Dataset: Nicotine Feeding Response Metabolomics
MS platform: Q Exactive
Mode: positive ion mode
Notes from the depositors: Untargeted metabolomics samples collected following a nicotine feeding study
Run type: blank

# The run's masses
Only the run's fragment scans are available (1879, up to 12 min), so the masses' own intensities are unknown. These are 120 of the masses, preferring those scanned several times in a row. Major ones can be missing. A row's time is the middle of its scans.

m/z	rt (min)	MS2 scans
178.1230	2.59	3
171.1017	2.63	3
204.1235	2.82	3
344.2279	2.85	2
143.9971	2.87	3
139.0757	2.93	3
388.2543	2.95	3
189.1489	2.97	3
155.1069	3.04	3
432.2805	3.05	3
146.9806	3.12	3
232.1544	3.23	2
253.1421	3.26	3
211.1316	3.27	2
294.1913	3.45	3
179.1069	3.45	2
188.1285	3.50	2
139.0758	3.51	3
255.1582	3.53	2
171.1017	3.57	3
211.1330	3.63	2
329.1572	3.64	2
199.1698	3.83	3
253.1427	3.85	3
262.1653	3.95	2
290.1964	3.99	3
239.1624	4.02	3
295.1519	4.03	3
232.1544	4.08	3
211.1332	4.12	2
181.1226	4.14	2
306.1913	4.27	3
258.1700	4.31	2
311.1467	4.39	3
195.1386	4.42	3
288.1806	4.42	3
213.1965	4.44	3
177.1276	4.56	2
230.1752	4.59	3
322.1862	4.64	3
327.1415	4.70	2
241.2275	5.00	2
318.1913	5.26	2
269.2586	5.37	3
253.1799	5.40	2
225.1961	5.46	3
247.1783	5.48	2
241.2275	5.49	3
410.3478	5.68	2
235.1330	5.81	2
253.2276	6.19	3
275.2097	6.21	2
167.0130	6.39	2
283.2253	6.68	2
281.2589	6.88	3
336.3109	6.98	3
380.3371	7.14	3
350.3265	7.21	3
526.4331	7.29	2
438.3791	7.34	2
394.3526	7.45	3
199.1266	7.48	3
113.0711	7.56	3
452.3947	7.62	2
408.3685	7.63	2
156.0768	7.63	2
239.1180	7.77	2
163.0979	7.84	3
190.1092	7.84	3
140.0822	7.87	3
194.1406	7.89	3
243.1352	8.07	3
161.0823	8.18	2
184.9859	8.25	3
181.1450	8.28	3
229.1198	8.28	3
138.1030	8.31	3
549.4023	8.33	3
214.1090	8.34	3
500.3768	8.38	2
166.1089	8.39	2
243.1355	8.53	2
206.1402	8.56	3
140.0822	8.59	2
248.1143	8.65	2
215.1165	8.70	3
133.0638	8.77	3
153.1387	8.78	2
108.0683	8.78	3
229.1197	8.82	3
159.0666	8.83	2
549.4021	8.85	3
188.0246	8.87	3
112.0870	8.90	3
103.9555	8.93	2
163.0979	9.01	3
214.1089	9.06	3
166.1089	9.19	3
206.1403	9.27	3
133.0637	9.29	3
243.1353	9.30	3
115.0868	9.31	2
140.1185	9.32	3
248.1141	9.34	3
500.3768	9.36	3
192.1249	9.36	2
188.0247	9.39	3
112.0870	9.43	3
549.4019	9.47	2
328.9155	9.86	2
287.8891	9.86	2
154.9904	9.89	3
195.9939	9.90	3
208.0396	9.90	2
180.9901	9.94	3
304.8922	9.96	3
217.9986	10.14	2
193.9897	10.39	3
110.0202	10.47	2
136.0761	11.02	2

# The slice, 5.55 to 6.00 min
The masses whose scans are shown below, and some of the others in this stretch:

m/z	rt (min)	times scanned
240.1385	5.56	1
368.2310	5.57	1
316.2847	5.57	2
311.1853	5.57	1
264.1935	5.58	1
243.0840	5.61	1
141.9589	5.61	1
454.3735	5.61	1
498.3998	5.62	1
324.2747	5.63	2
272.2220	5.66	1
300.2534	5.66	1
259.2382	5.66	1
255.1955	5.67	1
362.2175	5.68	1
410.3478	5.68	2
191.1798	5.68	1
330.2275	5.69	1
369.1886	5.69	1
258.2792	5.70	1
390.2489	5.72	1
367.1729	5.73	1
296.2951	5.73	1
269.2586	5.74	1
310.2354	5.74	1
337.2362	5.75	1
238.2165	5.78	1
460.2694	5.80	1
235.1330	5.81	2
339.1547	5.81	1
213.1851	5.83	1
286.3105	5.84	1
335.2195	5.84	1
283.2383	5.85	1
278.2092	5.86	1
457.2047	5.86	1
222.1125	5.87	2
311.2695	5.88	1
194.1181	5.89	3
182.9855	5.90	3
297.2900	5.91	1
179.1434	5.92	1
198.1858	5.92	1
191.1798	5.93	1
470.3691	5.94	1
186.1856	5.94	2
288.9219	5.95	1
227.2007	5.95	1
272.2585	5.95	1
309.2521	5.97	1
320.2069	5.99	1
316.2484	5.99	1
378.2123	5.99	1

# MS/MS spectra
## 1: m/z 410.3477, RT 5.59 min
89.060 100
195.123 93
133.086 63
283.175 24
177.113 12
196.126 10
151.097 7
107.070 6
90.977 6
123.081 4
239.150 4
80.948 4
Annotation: C21H48NO6+; most likely C21H44O6 as [M+NH4]+. No structure assigned. Estimated probability 0.81.
Peaks: m/z 107.070 C4H11O3+; m/z 151.097 C6H15O4+; m/z 195.123 C8H19O5+; m/z 239.150 C10H23O6+

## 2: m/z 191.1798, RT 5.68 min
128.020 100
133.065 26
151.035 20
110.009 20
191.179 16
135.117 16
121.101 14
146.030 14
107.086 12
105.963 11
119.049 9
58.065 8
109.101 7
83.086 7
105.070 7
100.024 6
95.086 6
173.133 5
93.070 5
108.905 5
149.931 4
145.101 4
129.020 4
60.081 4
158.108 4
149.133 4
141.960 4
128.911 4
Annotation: Best ion formula, uncertain: C14H23+. This spectrum alone may not be enough to confirm it. Some main peaks are unassigned, so the spectrum may be mixed.

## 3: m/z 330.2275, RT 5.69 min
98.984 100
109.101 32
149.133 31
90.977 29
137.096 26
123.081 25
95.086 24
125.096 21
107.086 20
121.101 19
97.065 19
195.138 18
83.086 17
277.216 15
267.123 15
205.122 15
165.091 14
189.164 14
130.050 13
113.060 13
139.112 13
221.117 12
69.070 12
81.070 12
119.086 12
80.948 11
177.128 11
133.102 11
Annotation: Best ion formula, uncertain: C17H32NO5+. Estimated probability 0.80.
Peaks: m/z 69.070 C5H9+; m/z 81.070 C6H9+; m/z 83.086 C6H11+; m/z 95.086 C7H11+; m/z 97.065 C6H9O+; m/z 107.086 C8H11+; m/z 109.101 C8H13+; m/z 113.060 C6H9O2+; m/z 119.086 C9H11+; m/z 121.101 C9H13+; m/z 125.096 C8H13O+; m/z 130.050 C5H8NO3+; m/z 133.102 C10H13+; m/z 137.096 C9H13O+; m/z 139.112 C9H15O+; m/z 149.133 C11H17+; m/z 165.091 C10H13O2+; m/z 177.128 C12H17O+; m/z 189.164 C14H21+; m/z 195.138 C12H19O2+

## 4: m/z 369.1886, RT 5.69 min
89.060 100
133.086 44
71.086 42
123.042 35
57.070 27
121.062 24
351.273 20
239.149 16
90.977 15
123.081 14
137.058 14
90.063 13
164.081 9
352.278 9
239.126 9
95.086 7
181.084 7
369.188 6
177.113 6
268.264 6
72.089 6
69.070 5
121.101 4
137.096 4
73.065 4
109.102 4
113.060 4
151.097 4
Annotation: Fragments with one fitting formula: 133.086 C6H13O3+, 95.086 C7H11+, 89.060 C4H9O2+, 71.086 C5H11+, 69.070 C5H9+, 57.070 C4H9+. Ranked ion formulas (unconfirmed): C17H30NaO7+, score 0.13.

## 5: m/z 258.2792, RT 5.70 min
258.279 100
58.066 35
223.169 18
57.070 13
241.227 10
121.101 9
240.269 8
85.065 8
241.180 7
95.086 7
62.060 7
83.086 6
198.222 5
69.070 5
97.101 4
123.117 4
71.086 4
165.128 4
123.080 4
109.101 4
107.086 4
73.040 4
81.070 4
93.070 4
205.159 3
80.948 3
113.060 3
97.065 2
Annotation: Best ion formula, uncertain: C16H36NO+. Estimated probability 0.90.
Peaks: m/z 57.070 C4H9+; m/z 58.066 C3H8N+; m/z 62.060 C2H8NO+; m/z 69.070 C5H9+; m/z 71.086 C5H11+; m/z 81.070 C6H9+; m/z 83.086 C6H11+; m/z 85.065 C5H9O+; m/z 95.086 C7H11+; m/z 97.101 C7H13+; m/z 109.101 C8H13+; m/z 123.117 C9H15+; m/z 198.222 C13H28N+; m/z 240.269 C16H34N+; m/z 258.279 C16H36NO+ precursor

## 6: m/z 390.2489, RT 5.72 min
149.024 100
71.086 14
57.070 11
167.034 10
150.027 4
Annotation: Fragments with one fitting formula: 71.086 C5H11+, 57.070 C4H9+.

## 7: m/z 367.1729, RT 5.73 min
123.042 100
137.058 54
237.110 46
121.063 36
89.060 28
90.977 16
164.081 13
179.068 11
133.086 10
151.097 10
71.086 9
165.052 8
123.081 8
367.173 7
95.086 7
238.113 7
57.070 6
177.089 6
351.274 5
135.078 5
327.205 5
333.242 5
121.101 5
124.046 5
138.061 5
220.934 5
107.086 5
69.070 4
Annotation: C17H28NaO7+; most likely C17H28O7 as [M+Na]+. No structure assigned. Estimated probability 0.72.
Peaks: m/z 57.070 C4H9+; m/z 69.070 C5H9+; m/z 71.086 C5H11+; m/z 89.060 C4H9O2+; m/z 95.086 C7H11+; m/z 107.086 C8H11+; m/z 121.063 C6H10NaO+; m/z 121.101 C9H13+; m/z 123.042 C5H8NaO2+; m/z 133.086 C6H13O3+; m/z 135.078 C7H12NaO+; m/z 137.058 C6H10NaO2+; m/z 151.097 C6H15O4+; m/z 165.052 C7H10NaO3+; m/z 177.089 C9H14NaO2+; m/z 179.068 C8H12NaO3+; m/z 237.110 C11H18NaO4+; m/z 367.173 C17H28NaO7+ precursor

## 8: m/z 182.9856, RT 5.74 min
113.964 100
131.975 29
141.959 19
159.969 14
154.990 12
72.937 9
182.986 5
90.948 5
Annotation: Likely inorganic or metal-containing ion. Estimated probability 0.80.

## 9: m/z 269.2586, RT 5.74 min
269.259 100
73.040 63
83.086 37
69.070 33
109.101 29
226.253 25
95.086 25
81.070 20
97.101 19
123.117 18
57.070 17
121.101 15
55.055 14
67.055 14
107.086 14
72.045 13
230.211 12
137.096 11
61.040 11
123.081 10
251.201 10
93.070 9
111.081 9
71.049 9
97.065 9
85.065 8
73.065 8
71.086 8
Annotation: C16H33N2O+; most likely C16H32N2O as [M+H]+. No structure assigned. Estimated probability 0.76.
Peaks: m/z 55.055 C4H7+; m/z 57.070 C4H9+; m/z 67.055 C5H7+; m/z 69.070 C5H9+; m/z 71.049 C4H7O+; m/z 71.086 C5H11+; m/z 72.045 C3H6NO+; m/z 73.040 C2H5N2O+; m/z 73.065 C4H9O+; m/z 81.070 C6H9+; m/z 83.086 C6H11+; m/z 85.065 C5H9O+; m/z 93.070 C7H9+; m/z 95.086 C7H11+; m/z 97.065 C6H9O+; m/z 97.101 C7H13+; m/z 107.086 C8H11+; m/z 109.101 C8H13+; m/z 111.081 C7H11O+; m/z 121.101 C9H13+; m/z 123.117 C9H15+; m/z 137.096 C9H13O+; m/z 226.253 C15H32N+; m/z 269.259 C16H33N2O+ precursor

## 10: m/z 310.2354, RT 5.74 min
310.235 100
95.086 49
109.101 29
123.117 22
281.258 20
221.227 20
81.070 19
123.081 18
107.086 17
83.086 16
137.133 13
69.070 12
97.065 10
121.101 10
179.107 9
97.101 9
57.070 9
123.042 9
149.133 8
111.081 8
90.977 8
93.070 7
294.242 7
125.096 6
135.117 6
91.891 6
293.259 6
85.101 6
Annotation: [M+Na]+ of C16H33NO3; probably Lauryl diethanolamide, CCCCCCCCCCCC(=O)N(CCO)CCO or a near isomer. Another ion of the same compound would help confirm this. Estimated probability 0.79.
Peaks: m/z 57.070 C4H9+; m/z 69.070 C5H9+; m/z 81.070 C6H9+; m/z 83.086 C6H11+; m/z 85.101 C6H13+; m/z 93.070 C7H9+; m/z 95.086 C7H11+; m/z 97.065 C6H9O+; m/z 97.101 C7H13+; m/z 107.086 C8H11+; m/z 109.101 C8H13+; m/z 111.081 C7H11O+; m/z 121.101 C9H13+; m/z 123.042 C5H8NaO2+; m/z 123.117 C9H15+; m/z 125.096 C8H13O+; m/z 135.117 C10H15+; m/z 137.133 C10H17+; m/z 149.133 C11H17+; m/z 221.227 C16H29+; m/z 310.235 C16H33NNaO3+ precursor

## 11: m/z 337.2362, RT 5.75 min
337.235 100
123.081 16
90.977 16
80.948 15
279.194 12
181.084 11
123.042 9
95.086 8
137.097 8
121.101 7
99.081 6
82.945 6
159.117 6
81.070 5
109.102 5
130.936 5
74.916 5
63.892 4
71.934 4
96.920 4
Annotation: Fragments with one fitting formula: 159.117 C12H15+, 121.101 C9H13+, 109.102 C8H13+, 99.081 C6H11O+, 95.086 C7H11+, 81.070 C6H9+.

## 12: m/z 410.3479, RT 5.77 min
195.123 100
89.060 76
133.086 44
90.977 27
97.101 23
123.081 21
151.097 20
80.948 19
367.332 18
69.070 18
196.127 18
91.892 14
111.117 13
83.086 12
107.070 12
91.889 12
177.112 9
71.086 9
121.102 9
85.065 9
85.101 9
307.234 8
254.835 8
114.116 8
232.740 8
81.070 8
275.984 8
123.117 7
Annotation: Best ion formula, uncertain: C21H48NO6+. Estimated probability 0.53.
Chance of each structure for C21H44O6 [M+NH4]+: 2-[2-[2-[2-(2-undecoxyethoxy)ethoxy]ethoxy]ethoxy]ethanol, CCCCCCCCCCCOCCOCCOCCOCCOCCO 13%; CCCCCCCCC(C)COCCOCCOCCOCCOCCO 3%; none of these 84%
Peaks: m/z 69.070 C5H9+; m/z 71.086 C5H11+; m/z 81.070 C6H9+; m/z 83.086 C6H11+; m/z 85.065 C5H9O+; m/z 85.101 C6H13+; m/z 97.101 C7H13+; m/z 107.070 C4H11O3+; m/z 111.117 C8H15+; m/z 121.102 C9H13+; m/z 123.117 C9H15+; m/z 151.097 C6H15O4+; m/z 195.123 C8H19O5+

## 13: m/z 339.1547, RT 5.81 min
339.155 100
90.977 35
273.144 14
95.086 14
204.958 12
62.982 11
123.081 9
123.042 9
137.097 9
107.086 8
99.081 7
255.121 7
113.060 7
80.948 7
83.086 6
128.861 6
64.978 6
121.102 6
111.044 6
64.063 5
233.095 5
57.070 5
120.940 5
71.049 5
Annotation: Fragments with one fitting formula: 137.097 C9H13O+, 121.102 C9H13+, 113.060 C6H9O2+, 111.044 C6H7O2+, 107.086 C8H11+, 99.081 C6H11O+, 95.086 C7H11+, 83.086 C6H11+, 71.049 C4H7O+, 57.070 C4H9+.

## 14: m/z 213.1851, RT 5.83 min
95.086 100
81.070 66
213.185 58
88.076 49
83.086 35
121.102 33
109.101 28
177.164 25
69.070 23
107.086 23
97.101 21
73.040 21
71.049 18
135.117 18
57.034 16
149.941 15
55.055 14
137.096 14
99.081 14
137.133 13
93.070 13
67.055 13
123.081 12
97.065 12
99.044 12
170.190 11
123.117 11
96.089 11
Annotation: C13H25O2+; most likely C13H24O2 as [M+H]+. No structure assigned. Estimated probability 0.86.
Peaks: m/z 55.055 C4H7+; m/z 57.034 C3H5O+; m/z 67.055 C5H7+; m/z 69.070 C5H9+; m/z 71.049 C4H7O+; m/z 81.070 C6H9+; m/z 83.086 C6H11+; m/z 93.070 C7H9+; m/z 95.086 C7H11+; m/z 97.065 C6H9O+; m/z 97.101 C7H13+; m/z 99.044 C5H7O2+; m/z 99.081 C6H11O+; m/z 107.086 C8H11+; m/z 109.101 C8H13+; m/z 123.117 C9H15+; m/z 135.117 C10H15+; m/z 137.133 C10H17+; m/z 177.164 C13H21+; m/z 213.185 C13H25O2+ precursor

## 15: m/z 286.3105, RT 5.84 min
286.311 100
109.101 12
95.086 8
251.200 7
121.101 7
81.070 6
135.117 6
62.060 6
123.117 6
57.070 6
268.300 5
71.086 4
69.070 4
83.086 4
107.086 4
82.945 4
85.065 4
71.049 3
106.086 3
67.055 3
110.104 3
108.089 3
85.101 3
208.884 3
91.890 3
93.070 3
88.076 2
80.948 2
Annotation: Best ion formula, uncertain: C18H40NO+. Estimated probability 0.68.
Peaks: m/z 57.070 C4H9+; m/z 62.060 C2H8NO+; m/z 67.055 C5H7+; m/z 69.070 C5H9+; m/z 71.049 C4H7O+; m/z 71.086 C5H11+; m/z 81.070 C6H9+; m/z 83.086 C6H11+; m/z 85.065 C5H9O+; m/z 85.101 C6H13+; m/z 88.076 C4H10NO+; m/z 95.086 C7H11+; m/z 109.101 C8H13+; m/z 123.117 C9H15+; m/z 268.300 C18H38N+; m/z 286.311 C18H40NO+ precursor

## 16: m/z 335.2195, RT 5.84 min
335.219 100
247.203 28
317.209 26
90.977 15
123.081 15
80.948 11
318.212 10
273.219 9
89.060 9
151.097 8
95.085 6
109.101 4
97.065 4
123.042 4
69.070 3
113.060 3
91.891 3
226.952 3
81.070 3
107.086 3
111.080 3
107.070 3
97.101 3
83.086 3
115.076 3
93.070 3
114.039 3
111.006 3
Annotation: C18H32NaO4+; most likely C18H32O4 as [M+Na]+. No structure assigned. Estimated probability 0.89.
Peaks: m/z 69.070 C5H9+; m/z 81.070 C6H9+; m/z 83.086 C6H11+; m/z 93.070 C7H9+; m/z 95.085 C7H11+; m/z 97.065 C6H9O+; m/z 97.101 C7H13+; m/z 107.070 C4H11O3+; m/z 107.086 C8H11+; m/z 109.101 C8H13+; m/z 111.006 C3H4NaO3+; m/z 111.080 C7H11O+; m/z 113.060 C6H9O2+; m/z 115.076 C6H11O2+; m/z 123.042 C5H8NaO2+; m/z 151.097 C6H15O4+; m/z 247.203 C15H28NaO+; m/z 273.219 C17H30NaO+; m/z 317.209 C18H30NaO3+; m/z 335.219 C18H32NaO4+ precursor

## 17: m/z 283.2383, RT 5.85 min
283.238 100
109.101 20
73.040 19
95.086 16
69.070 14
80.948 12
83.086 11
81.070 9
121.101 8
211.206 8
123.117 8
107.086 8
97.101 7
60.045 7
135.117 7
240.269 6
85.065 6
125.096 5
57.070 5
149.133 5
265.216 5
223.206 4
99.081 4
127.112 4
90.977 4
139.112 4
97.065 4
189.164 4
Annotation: Fragments with one fitting formula: 149.133 C11H17+, 139.112 C9H15O+, 135.117 C10H15+, 127.112 C8H15O+, 125.096 C8H13O+, 123.117 C9H15+, 121.101 C9H13+, 109.101 C8H13+, 107.086 C8H11+, 99.081 C6H11O+, 97.101 C7H13+, 97.065 C6H9O+, 95.086 C7H11+, 85.065 C5H9O+, 83.086 C6H11+, 81.070 C6H9+, 73.040 C2H5N2O+, 69.070 C5H9+, 60.045 C2H6NO+, 57.070 C4H9+. Ranked ion formulas (unconfirmed): C16H31N2O2+, score 0.48.

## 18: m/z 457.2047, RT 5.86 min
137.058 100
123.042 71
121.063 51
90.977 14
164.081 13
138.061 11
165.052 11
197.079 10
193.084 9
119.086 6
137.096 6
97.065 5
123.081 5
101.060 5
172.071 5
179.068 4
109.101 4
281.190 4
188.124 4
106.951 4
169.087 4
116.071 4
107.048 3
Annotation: Fragments with one fitting formula: 137.096 C9H13O+, 119.086 C9H11+, 101.060 C5H9O2+, 97.065 C6H9O+. Ranked ion formulas (unconfirmed): C20H34NaO10+, score 0.35.

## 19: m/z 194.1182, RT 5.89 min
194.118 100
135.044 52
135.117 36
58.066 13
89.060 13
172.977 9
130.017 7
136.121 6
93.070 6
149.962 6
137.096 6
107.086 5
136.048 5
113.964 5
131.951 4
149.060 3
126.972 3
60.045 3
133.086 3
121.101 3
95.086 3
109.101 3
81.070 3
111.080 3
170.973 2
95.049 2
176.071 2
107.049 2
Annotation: Best ion formula, uncertain: C11H16NO2+. Estimated probability 0.80.
Peaks: m/z 58.066 C3H8N+; m/z 60.045 C2H6NO+; m/z 81.070 C6H9+; m/z 93.070 C7H9+; m/z 95.049 C6H7O+; m/z 95.086 C7H11+; m/z 107.049 C7H7O+; m/z 107.086 C8H11+; m/z 109.101 C8H13+; m/z 111.080 C7H11O+; m/z 121.101 C9H13+; m/z 135.044 C8H7O2+; m/z 135.117 C10H15+; m/z 137.096 C9H13O+; m/z 149.060 C9H9O2+; m/z 194.118 C11H16NO2+ precursor

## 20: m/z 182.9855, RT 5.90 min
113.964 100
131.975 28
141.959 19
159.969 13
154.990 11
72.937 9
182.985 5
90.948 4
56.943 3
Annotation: Likely inorganic or metal-containing ion. Estimated probability 0.80.

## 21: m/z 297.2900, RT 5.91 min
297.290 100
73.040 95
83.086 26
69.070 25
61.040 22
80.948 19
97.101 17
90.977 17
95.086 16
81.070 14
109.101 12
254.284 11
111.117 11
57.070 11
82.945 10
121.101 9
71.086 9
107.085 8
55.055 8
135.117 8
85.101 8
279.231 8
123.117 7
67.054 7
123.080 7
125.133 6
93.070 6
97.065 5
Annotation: C18H37N2O+; most likely C18H36N2O as [M+H]+. No structure assigned. Estimated probability 0.74.
Chance of each structure for C18H36N2O [M+H]+: [(Z)-heptadec-8-enyl]urea, CCCCCCCCC=CCCCCCCCNC(N)=O 58%; none of these 42%
Peaks: m/z 55.055 C4H7+; m/z 57.070 C4H9+; m/z 67.054 C5H7+; m/z 69.070 C5H9+; m/z 71.086 C5H11+; m/z 73.040 C2H5N2O+; m/z 81.070 C6H9+; m/z 83.086 C6H11+; m/z 85.101 C6H13+; m/z 93.070 C7H9+; m/z 95.086 C7H11+; m/z 97.065 C6H9O+; m/z 97.101 C7H13+; m/z 107.085 C8H11+; m/z 109.101 C8H13+; m/z 111.117 C8H15+; m/z 121.101 C9H13+; m/z 123.117 C9H15+; m/z 125.133 C9H17+; m/z 135.117 C10H15+; m/z 254.284 C17H36N+; m/z 297.290 C18H37N2O+ precursor

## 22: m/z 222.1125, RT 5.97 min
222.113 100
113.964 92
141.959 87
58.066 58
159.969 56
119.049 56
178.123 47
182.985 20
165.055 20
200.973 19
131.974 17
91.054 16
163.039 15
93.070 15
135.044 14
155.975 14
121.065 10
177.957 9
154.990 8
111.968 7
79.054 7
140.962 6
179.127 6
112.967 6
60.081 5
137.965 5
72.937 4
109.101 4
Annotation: Best ion formula, uncertain: C12H16NO3+.

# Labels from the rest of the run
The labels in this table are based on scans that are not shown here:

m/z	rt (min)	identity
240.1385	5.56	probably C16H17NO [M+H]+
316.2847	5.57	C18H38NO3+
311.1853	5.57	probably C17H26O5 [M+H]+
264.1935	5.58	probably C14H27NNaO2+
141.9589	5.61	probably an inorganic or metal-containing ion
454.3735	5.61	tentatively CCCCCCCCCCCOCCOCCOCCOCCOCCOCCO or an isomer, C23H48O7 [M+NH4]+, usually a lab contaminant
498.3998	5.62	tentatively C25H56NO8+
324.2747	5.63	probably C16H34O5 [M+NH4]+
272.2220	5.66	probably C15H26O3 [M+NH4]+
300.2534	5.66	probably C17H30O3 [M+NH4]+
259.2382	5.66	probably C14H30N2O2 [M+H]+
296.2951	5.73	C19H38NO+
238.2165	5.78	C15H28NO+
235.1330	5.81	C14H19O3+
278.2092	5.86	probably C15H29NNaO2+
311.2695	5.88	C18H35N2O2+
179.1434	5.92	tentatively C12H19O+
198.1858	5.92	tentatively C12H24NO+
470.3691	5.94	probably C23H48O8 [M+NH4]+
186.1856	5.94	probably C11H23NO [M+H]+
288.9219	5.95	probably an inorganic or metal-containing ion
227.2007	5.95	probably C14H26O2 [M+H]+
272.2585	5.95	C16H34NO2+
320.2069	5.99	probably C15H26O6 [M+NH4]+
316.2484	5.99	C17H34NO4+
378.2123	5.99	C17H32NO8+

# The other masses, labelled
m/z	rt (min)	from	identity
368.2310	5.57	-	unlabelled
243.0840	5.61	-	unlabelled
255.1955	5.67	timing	probably [M+H]+ of the molecule that gives 272.2220 (C15H26O3)
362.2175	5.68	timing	probably [M+NH4]+ of the molecule that gives 367.1729 (C17H28O7)
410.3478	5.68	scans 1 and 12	probably C21H44O6 [M+NH4]+
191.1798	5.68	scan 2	tentatively C14H23+ (the spectrum may be mixed)
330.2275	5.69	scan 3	tentatively C17H32NO5+
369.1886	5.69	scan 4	unlabelled
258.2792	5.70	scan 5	tentatively C16H36NO+
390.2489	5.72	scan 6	unlabelled
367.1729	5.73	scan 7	probably C17H28O7 [M+Na]+
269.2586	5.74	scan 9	probably C16H32N2O [M+H]+
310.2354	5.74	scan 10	likely Lauryl diethanolamide or an isomer, C16H33NO3 [M+Na]+, usually a lab contaminant
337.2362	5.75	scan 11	unlabelled
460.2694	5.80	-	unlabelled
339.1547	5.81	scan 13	unlabelled
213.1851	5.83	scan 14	probably C13H24O2 [M+H]+
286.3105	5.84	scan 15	tentatively C18H40NO+
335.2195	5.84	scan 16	probably C18H32O4 [M+Na]+
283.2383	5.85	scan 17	unlabelled
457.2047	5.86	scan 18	unlabelled
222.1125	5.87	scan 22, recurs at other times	tentatively C12H16NO3+ (perhaps background, or a peak's tail)
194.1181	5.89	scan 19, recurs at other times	tentatively C11H16NO2+ (perhaps background, or a peak's tail)
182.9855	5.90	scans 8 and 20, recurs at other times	probably an inorganic or metal-containing ion (perhaps background, or a peak's tail)
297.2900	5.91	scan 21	probably C18H36N2O [M+H]+
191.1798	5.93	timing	probably [M+H-2H2O]+ of the molecule that gives 227.2007 (C14H26O2)
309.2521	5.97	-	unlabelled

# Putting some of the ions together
- At 5.66 min, 2 masses probably come from one molecule, C15H26O3: 272.2220 [M+NH4]+ and 255.1955 [M+H]+.
- At 5.73 min, 2 masses probably come from one molecule, C17H28O7: 367.1729 [M+Na]+ and 362.2175 [M+NH4]+.
- At 5.95 min, 2 masses probably come from one molecule, C14H26O2: 227.2007 [M+H]+ and 191.1798 [M+H-2H2O]+.